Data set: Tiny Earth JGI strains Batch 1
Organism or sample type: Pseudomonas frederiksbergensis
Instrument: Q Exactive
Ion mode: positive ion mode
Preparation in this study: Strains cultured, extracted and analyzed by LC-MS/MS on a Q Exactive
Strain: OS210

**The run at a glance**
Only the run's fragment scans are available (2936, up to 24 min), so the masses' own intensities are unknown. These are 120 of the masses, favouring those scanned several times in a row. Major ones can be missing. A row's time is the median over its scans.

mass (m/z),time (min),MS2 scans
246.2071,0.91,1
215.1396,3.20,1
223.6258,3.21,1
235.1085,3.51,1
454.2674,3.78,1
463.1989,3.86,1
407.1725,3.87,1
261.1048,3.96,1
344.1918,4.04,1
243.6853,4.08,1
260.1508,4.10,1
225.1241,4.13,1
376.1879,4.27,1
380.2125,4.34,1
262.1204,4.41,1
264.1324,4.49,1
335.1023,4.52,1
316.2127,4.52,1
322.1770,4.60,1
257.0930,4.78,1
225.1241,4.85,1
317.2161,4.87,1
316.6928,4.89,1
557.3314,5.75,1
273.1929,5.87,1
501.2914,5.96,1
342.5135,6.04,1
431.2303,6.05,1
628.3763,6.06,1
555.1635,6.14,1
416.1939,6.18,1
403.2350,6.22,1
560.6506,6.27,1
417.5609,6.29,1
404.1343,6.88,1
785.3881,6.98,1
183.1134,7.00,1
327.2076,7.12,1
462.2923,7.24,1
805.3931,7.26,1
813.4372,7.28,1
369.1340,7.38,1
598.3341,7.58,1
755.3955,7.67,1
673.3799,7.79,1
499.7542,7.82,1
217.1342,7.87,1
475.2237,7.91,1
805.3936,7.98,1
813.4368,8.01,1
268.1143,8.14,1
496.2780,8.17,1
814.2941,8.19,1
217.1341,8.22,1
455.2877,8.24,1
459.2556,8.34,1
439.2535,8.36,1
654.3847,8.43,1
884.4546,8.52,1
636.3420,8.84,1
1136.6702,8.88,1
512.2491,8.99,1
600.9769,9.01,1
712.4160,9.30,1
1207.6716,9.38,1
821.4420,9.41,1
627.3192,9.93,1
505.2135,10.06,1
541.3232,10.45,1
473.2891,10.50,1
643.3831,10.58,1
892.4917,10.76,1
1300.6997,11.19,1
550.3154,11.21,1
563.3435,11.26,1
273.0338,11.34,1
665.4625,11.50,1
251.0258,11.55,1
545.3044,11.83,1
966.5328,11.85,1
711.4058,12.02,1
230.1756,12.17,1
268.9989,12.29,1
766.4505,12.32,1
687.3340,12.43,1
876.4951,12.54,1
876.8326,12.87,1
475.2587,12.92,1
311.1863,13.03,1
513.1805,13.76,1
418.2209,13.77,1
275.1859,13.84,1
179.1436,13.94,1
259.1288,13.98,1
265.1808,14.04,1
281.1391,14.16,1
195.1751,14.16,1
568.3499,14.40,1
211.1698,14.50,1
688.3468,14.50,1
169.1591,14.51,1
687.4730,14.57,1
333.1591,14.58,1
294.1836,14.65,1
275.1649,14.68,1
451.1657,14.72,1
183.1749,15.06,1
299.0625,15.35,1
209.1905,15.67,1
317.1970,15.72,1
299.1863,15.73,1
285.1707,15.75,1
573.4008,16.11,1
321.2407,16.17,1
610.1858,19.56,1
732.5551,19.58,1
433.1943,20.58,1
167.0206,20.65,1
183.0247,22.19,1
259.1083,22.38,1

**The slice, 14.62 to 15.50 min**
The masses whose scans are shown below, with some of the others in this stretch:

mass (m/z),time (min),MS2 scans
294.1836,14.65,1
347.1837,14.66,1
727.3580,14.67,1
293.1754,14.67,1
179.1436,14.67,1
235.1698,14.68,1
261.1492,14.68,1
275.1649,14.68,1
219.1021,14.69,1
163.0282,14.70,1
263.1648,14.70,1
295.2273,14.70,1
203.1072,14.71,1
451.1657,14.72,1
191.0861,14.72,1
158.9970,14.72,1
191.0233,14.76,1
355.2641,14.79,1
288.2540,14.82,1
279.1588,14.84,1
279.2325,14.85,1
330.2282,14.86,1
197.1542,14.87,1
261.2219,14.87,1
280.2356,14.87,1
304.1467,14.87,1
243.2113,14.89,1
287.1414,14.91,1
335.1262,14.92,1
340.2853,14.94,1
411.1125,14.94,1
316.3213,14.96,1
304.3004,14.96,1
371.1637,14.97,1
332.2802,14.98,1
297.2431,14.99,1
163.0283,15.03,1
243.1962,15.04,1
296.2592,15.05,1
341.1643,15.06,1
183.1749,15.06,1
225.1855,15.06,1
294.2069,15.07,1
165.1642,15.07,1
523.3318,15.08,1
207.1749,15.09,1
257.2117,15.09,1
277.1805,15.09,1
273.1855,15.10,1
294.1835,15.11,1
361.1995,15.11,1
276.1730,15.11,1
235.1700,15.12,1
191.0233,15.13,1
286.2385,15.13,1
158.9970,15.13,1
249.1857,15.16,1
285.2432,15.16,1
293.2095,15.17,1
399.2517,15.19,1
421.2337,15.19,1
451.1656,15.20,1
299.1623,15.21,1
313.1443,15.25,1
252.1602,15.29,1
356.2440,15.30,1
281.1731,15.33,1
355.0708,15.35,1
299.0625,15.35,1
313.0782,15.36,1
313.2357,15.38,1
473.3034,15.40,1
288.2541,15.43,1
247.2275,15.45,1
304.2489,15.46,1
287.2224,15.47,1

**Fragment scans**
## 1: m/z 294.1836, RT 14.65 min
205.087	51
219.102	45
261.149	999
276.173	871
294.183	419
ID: Losses from the precursor: H2O to 276.173. Ranked ion formulas (unconfirmed): C18H25NNaO+ 0.08. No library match.

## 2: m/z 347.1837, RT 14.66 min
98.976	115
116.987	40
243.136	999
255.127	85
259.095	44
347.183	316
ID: C18H28NaO5+; most likely C18H28O5 as [M+Na]+. No structure assigned. Estimated probability 0.71.
Peak assignments: 347.183: precursor; 259.095: C13H16NaO4+ (C5H12O lost); 243.136: C14H20NaO2+

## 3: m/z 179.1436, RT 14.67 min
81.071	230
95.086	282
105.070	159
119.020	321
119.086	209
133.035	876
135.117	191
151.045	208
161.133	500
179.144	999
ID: Ion formula C12H19O+; adduct and structure open.

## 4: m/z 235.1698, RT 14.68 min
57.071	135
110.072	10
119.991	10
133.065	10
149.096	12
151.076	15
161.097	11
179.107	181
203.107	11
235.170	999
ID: C15H23O2+; most likely C15H22O2 as [M+H]+. No structure assigned. Estimated probability 0.89.
Ranked candidates for C15H22O2 [M+H]+: CCc1ccc(C(=O)OC(CC)C(C)C)cc1, p=0.06; 3,5-Ditert-butyl-4-hydroxybenzaldehyde, CC(C)(C)c1cc(C=O)cc(C(C)(C)C)c1O, p=0.05; not listed, p=0.89
Peak assignments: 235.170: precursor; 179.107: C11H15O2+ (C4H8 lost); 161.097: C11H13O+ (C4H10O lost); 151.076: C9H11O2+ (C6H12 lost); 149.096: C10H13O+ (C5H10O lost); 133.065: C9H9O+; 57.071: C4H9+

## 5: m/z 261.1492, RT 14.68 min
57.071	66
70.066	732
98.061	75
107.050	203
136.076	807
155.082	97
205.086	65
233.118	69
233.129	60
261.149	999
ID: Small ions: 107.050 C7H7O+, 98.061 C5H8NO+. Formula: undetermined. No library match.

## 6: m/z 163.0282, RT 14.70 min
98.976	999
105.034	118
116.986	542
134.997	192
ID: Reads as inorganic or metal-containing ion. Estimated probability 0.80.

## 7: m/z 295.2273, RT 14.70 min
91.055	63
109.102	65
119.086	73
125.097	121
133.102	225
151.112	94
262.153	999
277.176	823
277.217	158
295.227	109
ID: Ion formula probably C18H31O3+. Some main peaks are unassigned, so the spectrum may be mixed.

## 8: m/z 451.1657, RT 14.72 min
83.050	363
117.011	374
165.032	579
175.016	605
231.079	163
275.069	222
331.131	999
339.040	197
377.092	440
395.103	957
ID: Ion formula probably C19H33O8P2+. Estimated probability 0.61.
Peak assignments: 395.103: C15H25O8P2+ (C4H8 lost); 377.092: C15H23O7P2+ (C4H10O lost); 231.079: C10H16O4P+; 175.016: C6H8O4P+; 165.032: C5H10O4P+; 83.050: C5H7O+

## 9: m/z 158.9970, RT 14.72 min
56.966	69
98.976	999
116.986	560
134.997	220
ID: Reads as inorganic or metal-containing ion. Estimated probability 0.80.

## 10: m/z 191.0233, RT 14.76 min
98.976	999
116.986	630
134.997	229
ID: Probably not a sample metabolite as such: calcium adduct ion, CaC5H11O5+. Estimated probability 0.88.

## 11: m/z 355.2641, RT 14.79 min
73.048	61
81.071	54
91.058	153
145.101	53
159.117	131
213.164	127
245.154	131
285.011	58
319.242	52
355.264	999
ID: Ion formula probably C24H35O2+. Estimated probability 0.80.
Ranked candidates for C24H34O2 [M+H]+: CC12CCC(O)CC1=CC(=O)C1C2CCC2(C)C(C3=CCCC3)CCC12, p=0.05; C#CCC(C)C1CCC2C(=CC=C3CC(O)CC(O)C3=C)CCCC21C, p=0.04; C=C1C(=CC=C2CCCC3(C(C)CC#CC)CCCC23)CC(O)CC1O, p=0.03; not listed, p=0.88
Peak assignments: 355.264: precursor; 245.154: C16H21O2+; 213.164: C16H21+; 159.117: C12H15+; 145.101: C11H13+; 81.071: C6H9+

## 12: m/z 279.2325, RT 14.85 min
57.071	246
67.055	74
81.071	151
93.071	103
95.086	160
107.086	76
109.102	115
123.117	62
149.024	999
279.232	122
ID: Ion formula C18H31O2+; adduct and structure open. Some main peaks are unassigned, so the spectrum may be mixed.

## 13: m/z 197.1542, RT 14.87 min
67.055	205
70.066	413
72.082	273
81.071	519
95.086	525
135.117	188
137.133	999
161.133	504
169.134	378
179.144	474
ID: Losses from the precursor: H2O to 179.144, 2 H2O to 161.133, C2H4O2 to 137.133. Small ions: 169.134 C9H17N2O+, 137.133 C10H17+, 135.117 C10H15+, 95.086 C7H11+, 81.071 C6H9+. Formula: undetermined. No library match.

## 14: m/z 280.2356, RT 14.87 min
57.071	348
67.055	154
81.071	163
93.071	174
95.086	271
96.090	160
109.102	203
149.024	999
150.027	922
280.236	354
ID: Ion formula C18H31O2+; adduct and structure open. What was isolated is the M+1 isotope of that ion.

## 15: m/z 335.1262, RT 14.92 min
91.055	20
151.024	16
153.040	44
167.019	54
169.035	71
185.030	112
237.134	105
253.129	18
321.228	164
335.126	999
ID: Ion formula C19H20NaO4+; adduct and structure open. This ion alone may not settle the call.

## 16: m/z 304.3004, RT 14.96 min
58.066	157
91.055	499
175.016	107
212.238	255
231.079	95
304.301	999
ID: [M]+ of C21H38N; a weak lead is Benzododecinium, CCCCCCCCCCCC[N+](C)(C)Cc1ccccc1 or something close to it. This scan alone may not settle the call. Estimated probability 0.64.
Ranked candidates for C21H38N [M]+: Benzododecinium, CCCCCCCCCCCC[N+](C)(C)Cc1ccccc1, p=0.30; not listed, p=0.70
Peak assignments: 304.301: precursor; 212.238: C14H30N+ (C7H8 lost); 91.055: C7H7+; 58.066: C3H8N+

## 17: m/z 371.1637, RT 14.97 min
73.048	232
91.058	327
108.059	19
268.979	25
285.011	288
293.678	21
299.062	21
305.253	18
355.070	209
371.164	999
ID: Reads as siloxane background ion. Estimated probability 0.95.

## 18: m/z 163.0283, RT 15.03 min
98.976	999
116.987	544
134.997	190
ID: Reads as inorganic or metal-containing ion. Estimated probability 0.80.

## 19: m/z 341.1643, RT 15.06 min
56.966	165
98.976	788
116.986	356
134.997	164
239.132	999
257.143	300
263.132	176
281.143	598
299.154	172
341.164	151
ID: Probably not a sample metabolite as such: calcium adduct ion, CaC16H29O5+. Estimated probability 0.50.

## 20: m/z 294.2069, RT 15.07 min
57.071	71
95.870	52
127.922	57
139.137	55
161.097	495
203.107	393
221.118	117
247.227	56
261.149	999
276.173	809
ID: Ion formula probably C17H28NO3+. Estimated probability 0.75.
Peak assignments: 276.173: C17H24O3+•; 221.118: C13H17O3+ (C4H11N lost); 161.097: C11H13O+; 57.071: C4H9+

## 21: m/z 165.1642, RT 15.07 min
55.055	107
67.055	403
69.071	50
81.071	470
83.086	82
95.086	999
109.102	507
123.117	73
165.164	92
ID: Ion formula C12H21+; adduct and structure open. Estimated probability 1.00.
Ranked candidates for C12H22O [M+H-H2O]+: Geosmin, CC1CCCC2(C)CCCCC12O, p=0.06; dodeca-3,5-dien-2-ol, CCCCCCC=CC=CC(C)O, p=0.06; CCC=CC=CC(O)CCCCC (in silico), p=0.03; not listed, p=0.85
Peak assignments: 165.164: precursor; 123.117: C9H15+ (C3H6 lost); 109.102: C8H13+ (C4H8 lost); 95.086: C7H11+ (C5H10 lost); 83.086: C6H11+ (C6H10 lost); 81.071: C6H9+ (C6H12 lost); 69.071: C5H9+ (C7H12 lost); 67.055: C5H7+ (C7H14 lost); 55.055: C4H7+

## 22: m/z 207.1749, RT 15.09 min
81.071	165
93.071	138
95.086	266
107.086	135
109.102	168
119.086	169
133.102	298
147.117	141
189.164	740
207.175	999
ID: Ion formula C14H23O+; adduct and structure open. Estimated probability 1.00.
Peak assignments: 207.175: precursor; 189.164: C14H21+ (H2O lost); 147.117: C11H15+ (C3H8O lost); 133.102: C10H13+ (C4H10O lost); 119.086: C9H11+ (C5H12O lost); 109.102: C8H13+ (C6H10O lost); 107.086: C8H11+; 95.086: C7H11+; 93.071: C7H9+; 81.071: C6H9+

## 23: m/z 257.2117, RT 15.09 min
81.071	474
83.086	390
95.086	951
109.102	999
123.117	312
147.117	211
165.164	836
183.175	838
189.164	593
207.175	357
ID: Ion formula C15H29O3+; adduct and structure open. Estimated probability 1.00.
Peak assignments: 207.175: C14H23O+; 189.164: C14H21+; 183.175: C12H23O+ (C3H6O2 lost); 165.164: C12H21+ (C3H8O3 lost); 123.117: C9H15+; 109.102: C8H13+; 95.086: C7H11+; 83.086: C6H11+; 81.071: C6H9+

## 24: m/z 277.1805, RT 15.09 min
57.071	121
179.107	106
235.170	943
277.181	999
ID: [M+H]+ of C17H24O3; a weak lead is (2,6-ditert-butyl-4-formylphenyl) acetate, CC(=O)Oc1c(C(C)(C)C)cc(C=O)cc1C(C)(C)C or something close to it. Estimated probability 0.51.
Ranked candidates for C17H24O3 [M+H]+: (2,6-ditert-butyl-4-formylphenyl) acetate, CC(=O)Oc1c(C(C)(C)C)cc(C=O)cc1C(C)(C)C, p=0.35; (2,4-ditert-butyl-6-formylphenyl) acetate, CC(=O)Oc1c(C=O)cc(C(C)(C)C)cc1C(C)(C)C, p=0.05; (3,6-ditert-butyl-2-formylphenyl) acetate, CC(=O)Oc1c(C(C)(C)C)ccc(C(C)(C)C)c1C=O, p=0.03; CC(=O)OC=C1C=C(C(C)(C)C)C(=O)C(C(C)(C)C)=C1, p=0.03; not listed, p=0.54
Peak assignments: 277.181: precursor; 235.170: C15H23O2+ (C2H2O lost); 179.107: C11H15O2+ (C6H10O lost); 57.071: C4H9+

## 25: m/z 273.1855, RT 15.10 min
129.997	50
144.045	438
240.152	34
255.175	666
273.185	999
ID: Likely Galaxolidone, CC1COC(=O)c2cc3c(cc21)C(C)(C)C(C)C3(C)C (C18H24O2, [M+H]+). Estimated probability 0.77.
Ranked candidates for C18H24O2 [M+H]+: Galaxolidone, CC1COC(=O)c2cc3c(cc21)C(C)(C)C(C)C3(C)C, p=0.77; not listed, p=0.23
Peak assignments: 273.185: precursor; 255.175: C18H23O+ (H2O lost)

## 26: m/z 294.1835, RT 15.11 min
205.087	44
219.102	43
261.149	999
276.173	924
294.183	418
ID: Losses from the precursor: H2O to 276.173. Ranked ion formulas (unconfirmed): C18H25NNaO+ 0.08. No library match.

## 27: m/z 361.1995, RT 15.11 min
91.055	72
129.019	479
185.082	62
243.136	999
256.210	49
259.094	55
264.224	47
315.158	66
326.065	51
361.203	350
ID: Ion formula probably C19H30NaO5+. This ion alone may not settle the call. Estimated probability 0.88.
Peak assignments: 361.203: precursor; 315.158: C17H24NaO4+ (C2H6O lost); 259.094: C13H16NaO4+; 243.136: C14H20NaO2+; 185.082: C9H13O4+; 129.019: C5H5O4+; 91.055: C7H7+

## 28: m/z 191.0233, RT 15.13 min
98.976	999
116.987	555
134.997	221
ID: Probably not a sample metabolite as such: calcium adduct ion, CaC5H11O5+. Estimated probability 0.88.

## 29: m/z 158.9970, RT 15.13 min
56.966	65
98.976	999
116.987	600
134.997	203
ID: Reads as inorganic or metal-containing ion. Estimated probability 0.80.

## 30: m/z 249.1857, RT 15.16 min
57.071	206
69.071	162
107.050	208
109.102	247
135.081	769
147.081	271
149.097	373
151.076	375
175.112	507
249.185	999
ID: C16H25O2+; most likely C16H24O2 as [M+H]+. No structure assigned. Estimated probability 0.94.
Peak assignments: 249.185: precursor; 175.112: C12H15O+ (C4H10O lost); 151.076: C9H11O2+ (C7H14 lost); 149.097: C10H13O+; 147.081: C10H11O+; 135.081: C9H11O+; 109.102: C8H13+; 107.050: C7H7O+; 69.071: C5H9+; 57.071: C4H9+

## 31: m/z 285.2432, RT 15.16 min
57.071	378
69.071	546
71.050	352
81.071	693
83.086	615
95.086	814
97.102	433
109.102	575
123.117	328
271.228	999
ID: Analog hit: Methyl 12-hydroxyoctadecanoate | CCCCCCC(O)CCCCCCCCCCC(=O)OC | [M+H]+ | delta -30.0470 | -C2H6. That gives C17H32O3 ([M+H]+). The formula is firmer than the structure.
Peak assignments: 123.117: C9H15+; 109.102: C8H13+; 97.102: C7H13+; 95.086: C7H11+; 83.086: C6H11+; 81.071: C6H9+; 71.050: C4H7O+; 69.071: C5H9+; 57.071: C4H9+

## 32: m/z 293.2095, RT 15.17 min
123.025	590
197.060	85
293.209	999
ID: Ion formula C16H30NaO3+; adduct and structure open. This ion alone may not settle the call.

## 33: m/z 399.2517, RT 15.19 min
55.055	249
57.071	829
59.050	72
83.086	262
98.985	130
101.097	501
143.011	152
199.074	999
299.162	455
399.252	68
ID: Best structure, with high confidence: Tri(butoxyethyl)phosphate, CCCCOCCOP(=O)(OCCOCCCC)OCCOCCCC (C18H39O7P, [M+H]+). Estimated probability 0.97. Likely class: Organic phosphoric acids and derivatives.
Ranked candidates for C18H39O7P [M+H]+: Tri(butoxyethyl)phosphate, CCCCOCCOP(=O)(OCCOCCCC)OCCOCCCC, p=0.97; not listed, p=0.03
Peak assignments: 399.252: precursor; 299.162: C12H28O6P+ from *OP(=O)(OCCOCCCC)OCCOCCCC; 199.074: C6H16O5P+; 143.011: C2H8O5P+; 101.097: C6H13O+ from *CCOCCCC; 98.985: H4O4P+; 83.086: C6H11+; 59.050: C3H7O+; 57.071: C4H9+ from *CCCC; 55.055: C4H7+

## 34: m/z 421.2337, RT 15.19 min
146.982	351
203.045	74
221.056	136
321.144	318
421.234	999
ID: Appears at about the same time as scan 33, and the two masses fit one molecule, C18H39O7P, as [M+H]+ there and [M+Na]+ here. That would make the ion C18H39NaO7P+.
Ranked candidates for C18H39O7P [M+Na]+: Tri(butoxyethyl)phosphate, CCCCOCCOP(=O)(OCCOCCCC)OCCOCCCC, p=0.17; not listed, p=0.83
Peak assignments: 421.234: precursor; 321.144: C12H27NaO6P+; 221.056: C6H15NaO5P+; 203.045: C6H13NaO4P+; 146.982: C2H5NaO4P+

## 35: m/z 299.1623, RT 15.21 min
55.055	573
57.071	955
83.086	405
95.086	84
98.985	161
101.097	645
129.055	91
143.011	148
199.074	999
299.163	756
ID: Neutral formula C12H27O6P ([M+H]+); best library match Bis(2-butoxyethyl) hydrogen phosphate, SMILES CCCCOCCOP(=O)(O)OCCOCCCC.
Peak assignments: 299.163: precursor; 199.074: C6H16O5P+ from *OP(=O)(O)OCCOCCCC; 143.011: C2H8O5P+; 101.097: C6H13O+ from *CCOCCCC; 98.985: H4O4P+; 83.086: C6H11+; 57.071: C4H9+ from *CCCC; 55.055: C4H7+

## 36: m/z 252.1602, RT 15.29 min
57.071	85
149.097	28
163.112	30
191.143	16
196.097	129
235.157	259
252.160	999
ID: 2,6-Di-tert-butyl-4-nitrophenol, C14H21NO3, [M+H]+, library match (level 2). SMILES c1(O)c(C(C)(C)C)cc([N+](=O)[O-])cc1C(C)(C)C.
Peak assignments: 252.160: precursor; 235.157: C14H21NO2+•; 196.097: C10H14NO3+ from *c1cc([N+](=O)[O-])cc(C(C)(C)C)c1O; 191.143: C13H19O+ (CH3NO2 lost); 163.112: C11H15O+ (C3H7NO2 lost); 149.097: C10H13O+; 57.071: C4H9+ from *C(C)(C)C

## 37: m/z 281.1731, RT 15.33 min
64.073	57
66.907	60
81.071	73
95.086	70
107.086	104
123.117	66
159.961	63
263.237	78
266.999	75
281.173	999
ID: Ion formula probably C14H26NaO4+. This spectrum alone may not be enough to confirm it.

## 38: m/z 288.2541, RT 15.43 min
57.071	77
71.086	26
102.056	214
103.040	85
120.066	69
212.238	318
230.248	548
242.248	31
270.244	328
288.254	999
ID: C16H34NO3+; most likely C16H33NO3 as [M+H]+. No structure assigned. Estimated probability 0.97.
Peak assignments: 288.254: precursor; 270.244: C16H32NO2+ (H2O lost); 242.248: C15H32NO+ (CH2O2 lost); 230.248: C14H32NO+ (C2H2O2 lost); 212.238: C14H30N+ (C2H4O3 lost); 120.066: C4H10NO3+; 103.040: C4H7O3+; 102.056: C4H8NO2+; 71.086: C5H11+; 57.071: C4H9+

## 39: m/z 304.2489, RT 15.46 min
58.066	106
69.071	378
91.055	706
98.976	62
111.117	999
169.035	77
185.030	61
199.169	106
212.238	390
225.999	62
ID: Ion formula C16H34NO4+; adduct and structure open. Estimated probability 0.99.
Peak assignments: 212.238: C14H30N+ (C2H4O4 lost); 199.169: C12H23O2+; 111.117: C8H15+; 91.055: C7H7+; 69.071: C5H9+

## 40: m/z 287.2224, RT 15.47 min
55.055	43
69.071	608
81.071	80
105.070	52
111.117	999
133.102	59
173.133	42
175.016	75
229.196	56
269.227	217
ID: Likely 2,2,4-Trimethyl-1,3-pentadienol diisobutyrate, CC(C)C(=O)OCC(C)(C)C(OC(=O)C(C)C)C(C)C (C16H30O4, [M+H]+). Estimated probability 0.88. Likely class: Carboxylic acids and derivatives.
Ranked candidates for C16H30O4 [M+H]+: 2,2,4-Trimethyl-1,3-pentadienol diisobutyrate, CC(C)C(=O)OCC(C)(C)C(OC(=O)C(C)C)C(C)C, p=0.88; not listed, p=0.12
Peak assignments: 173.133: C13H17+; 133.102: C10H13+; 111.117: C8H15+; 105.070: C8H9+; 81.071: C6H9+; 69.071: C5H9+; 55.055: C4H7+

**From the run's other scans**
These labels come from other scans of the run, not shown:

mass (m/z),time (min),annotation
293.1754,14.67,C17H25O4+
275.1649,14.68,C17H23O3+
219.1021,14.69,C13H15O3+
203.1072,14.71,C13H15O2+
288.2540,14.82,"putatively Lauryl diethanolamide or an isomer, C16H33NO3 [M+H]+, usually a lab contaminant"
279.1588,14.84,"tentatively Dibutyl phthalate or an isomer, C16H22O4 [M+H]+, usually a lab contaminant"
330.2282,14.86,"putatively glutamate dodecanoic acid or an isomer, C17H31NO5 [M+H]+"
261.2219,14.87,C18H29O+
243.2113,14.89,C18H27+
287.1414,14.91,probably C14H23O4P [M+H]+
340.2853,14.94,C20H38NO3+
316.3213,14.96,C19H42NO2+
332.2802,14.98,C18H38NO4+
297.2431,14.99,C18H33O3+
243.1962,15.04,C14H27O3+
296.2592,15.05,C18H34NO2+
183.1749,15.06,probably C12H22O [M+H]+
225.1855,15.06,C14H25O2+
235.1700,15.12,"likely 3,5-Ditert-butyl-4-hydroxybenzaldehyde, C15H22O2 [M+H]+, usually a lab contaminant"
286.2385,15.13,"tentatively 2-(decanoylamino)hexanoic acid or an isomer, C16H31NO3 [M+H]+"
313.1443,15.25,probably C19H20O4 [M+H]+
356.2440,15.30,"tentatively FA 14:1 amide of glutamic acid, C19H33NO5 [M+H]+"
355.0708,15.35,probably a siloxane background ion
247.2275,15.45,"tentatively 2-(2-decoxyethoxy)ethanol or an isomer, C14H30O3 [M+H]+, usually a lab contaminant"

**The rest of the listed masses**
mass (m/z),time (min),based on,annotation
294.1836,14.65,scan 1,not assigned
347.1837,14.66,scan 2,probably C18H28O5 [M+Na]+
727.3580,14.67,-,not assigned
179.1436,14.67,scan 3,probably C12H19O+
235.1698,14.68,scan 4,probably C15H22O2 [M+H]+
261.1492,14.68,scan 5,not assigned
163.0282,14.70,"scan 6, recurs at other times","probably an inorganic or metal-containing ion (perhaps background, or a peak's tail)"
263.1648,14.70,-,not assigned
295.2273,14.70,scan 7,tentatively C18H31O3+ (the spectrum may be mixed)
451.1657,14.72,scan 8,tentatively C19H33O8P2+
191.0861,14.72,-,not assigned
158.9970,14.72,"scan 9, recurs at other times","probably an inorganic or metal-containing ion (perhaps background, or a peak's tail)"
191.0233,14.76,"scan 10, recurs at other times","probably a calcium adduct ion (perhaps background, or a peak's tail)"
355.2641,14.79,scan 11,tentatively C24H35O2+
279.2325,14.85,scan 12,probably C18H31O2+ (the spectrum may be mixed)
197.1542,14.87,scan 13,not assigned
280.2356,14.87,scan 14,perhaps an isotope peak of C18H31O2+
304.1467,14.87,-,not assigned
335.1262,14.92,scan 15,probably C19H20NaO4+
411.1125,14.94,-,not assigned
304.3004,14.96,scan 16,"tentatively Benzododecinium or an isomer, C21H38N [M]+, usually a lab contaminant"
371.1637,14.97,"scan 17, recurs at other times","probably a siloxane background ion (perhaps background, or a peak's tail)"
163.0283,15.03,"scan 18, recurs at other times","probably an inorganic or metal-containing ion (perhaps background, or a peak's tail)"
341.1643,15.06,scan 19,probably a calcium adduct ion
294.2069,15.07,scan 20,tentatively C17H28NO3+
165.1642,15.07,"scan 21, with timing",probably [M+H-H2O]+ of the molecule that gives 183.1749 (C12H22O)
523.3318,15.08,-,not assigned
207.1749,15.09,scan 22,C14H23O+
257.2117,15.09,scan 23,C15H29O3+
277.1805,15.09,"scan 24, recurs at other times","tentatively (2,6-ditert-butyl-4-formylphenyl) acetate or an isomer, C17H24O3 [M+H]+, usually a lab contaminant (perhaps background, or a peak's tail)"
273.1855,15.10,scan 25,"likely Galaxolidone, C18H24O2 [M+H]+, usually a lab contaminant"
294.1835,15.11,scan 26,not assigned
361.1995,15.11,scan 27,tentatively C19H30NaO5+
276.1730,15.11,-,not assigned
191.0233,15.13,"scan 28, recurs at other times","probably a calcium adduct ion (perhaps background, or a peak's tail)"
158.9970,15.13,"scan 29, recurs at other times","probably an inorganic or metal-containing ion (perhaps background, or a peak's tail)"
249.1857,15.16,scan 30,probably C16H24O2 [M+H]+
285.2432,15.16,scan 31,probably C17H32O3 [M+H]+
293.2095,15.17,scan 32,probably C16H30NaO3+
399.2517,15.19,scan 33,"Tri(butoxyethyl)phosphate, C18H39O7P [M+H]+, usually a lab contaminant"
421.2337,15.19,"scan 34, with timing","probably [M+Na]+ of the molecule that gives 399.2517 (Tri(butoxyethyl)phosphate), usually a lab contaminant"
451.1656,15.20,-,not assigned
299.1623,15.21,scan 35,"putatively Bis(2-butoxyethyl) hydrogen phosphate, C12H27O6P [M+H]+, usually a lab contaminant"
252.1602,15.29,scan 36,"putatively 2,6-Di-tert-butyl-4-nitrophenol, C14H21NO3 [M+H]+, usually a lab contaminant"
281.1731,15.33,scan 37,tentatively C14H26NaO4+
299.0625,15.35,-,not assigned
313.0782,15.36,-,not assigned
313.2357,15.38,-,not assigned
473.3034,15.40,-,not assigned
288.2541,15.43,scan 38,probably C16H33NO3 [M+H]+
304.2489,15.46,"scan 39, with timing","probably [M+NH4]+ of the molecule that gives 287.2224 (C16H30O4), usually a lab contaminant"
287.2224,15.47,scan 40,"likely 2,2,4-Trimethyl-1,3-pentadienol diisobutyrate, C16H30O4 [M+H]+, usually a lab contaminant"

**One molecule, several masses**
- At 15.06 min, 2 masses probably come from one molecule, C12H22O: 183.1749 [M+H]+ and 165.1642 [M+H-H2O]+.
- At 15.19 min, 2 masses probably come from one molecule, Tri(butoxyethyl)phosphate (C18H39O7P), usually a lab contaminant: 399.2517 [M+H]+ and 421.2337 [M+Na]+.
- At 15.47 min, 2 masses probably come from one molecule, likely 2,2,4-Trimethyl-1,3-pentadienol diisobutyrate (C16H30O4), usually a lab contaminant: 287.2224 [M+H]+ and 304.2489 [M+NH4]+.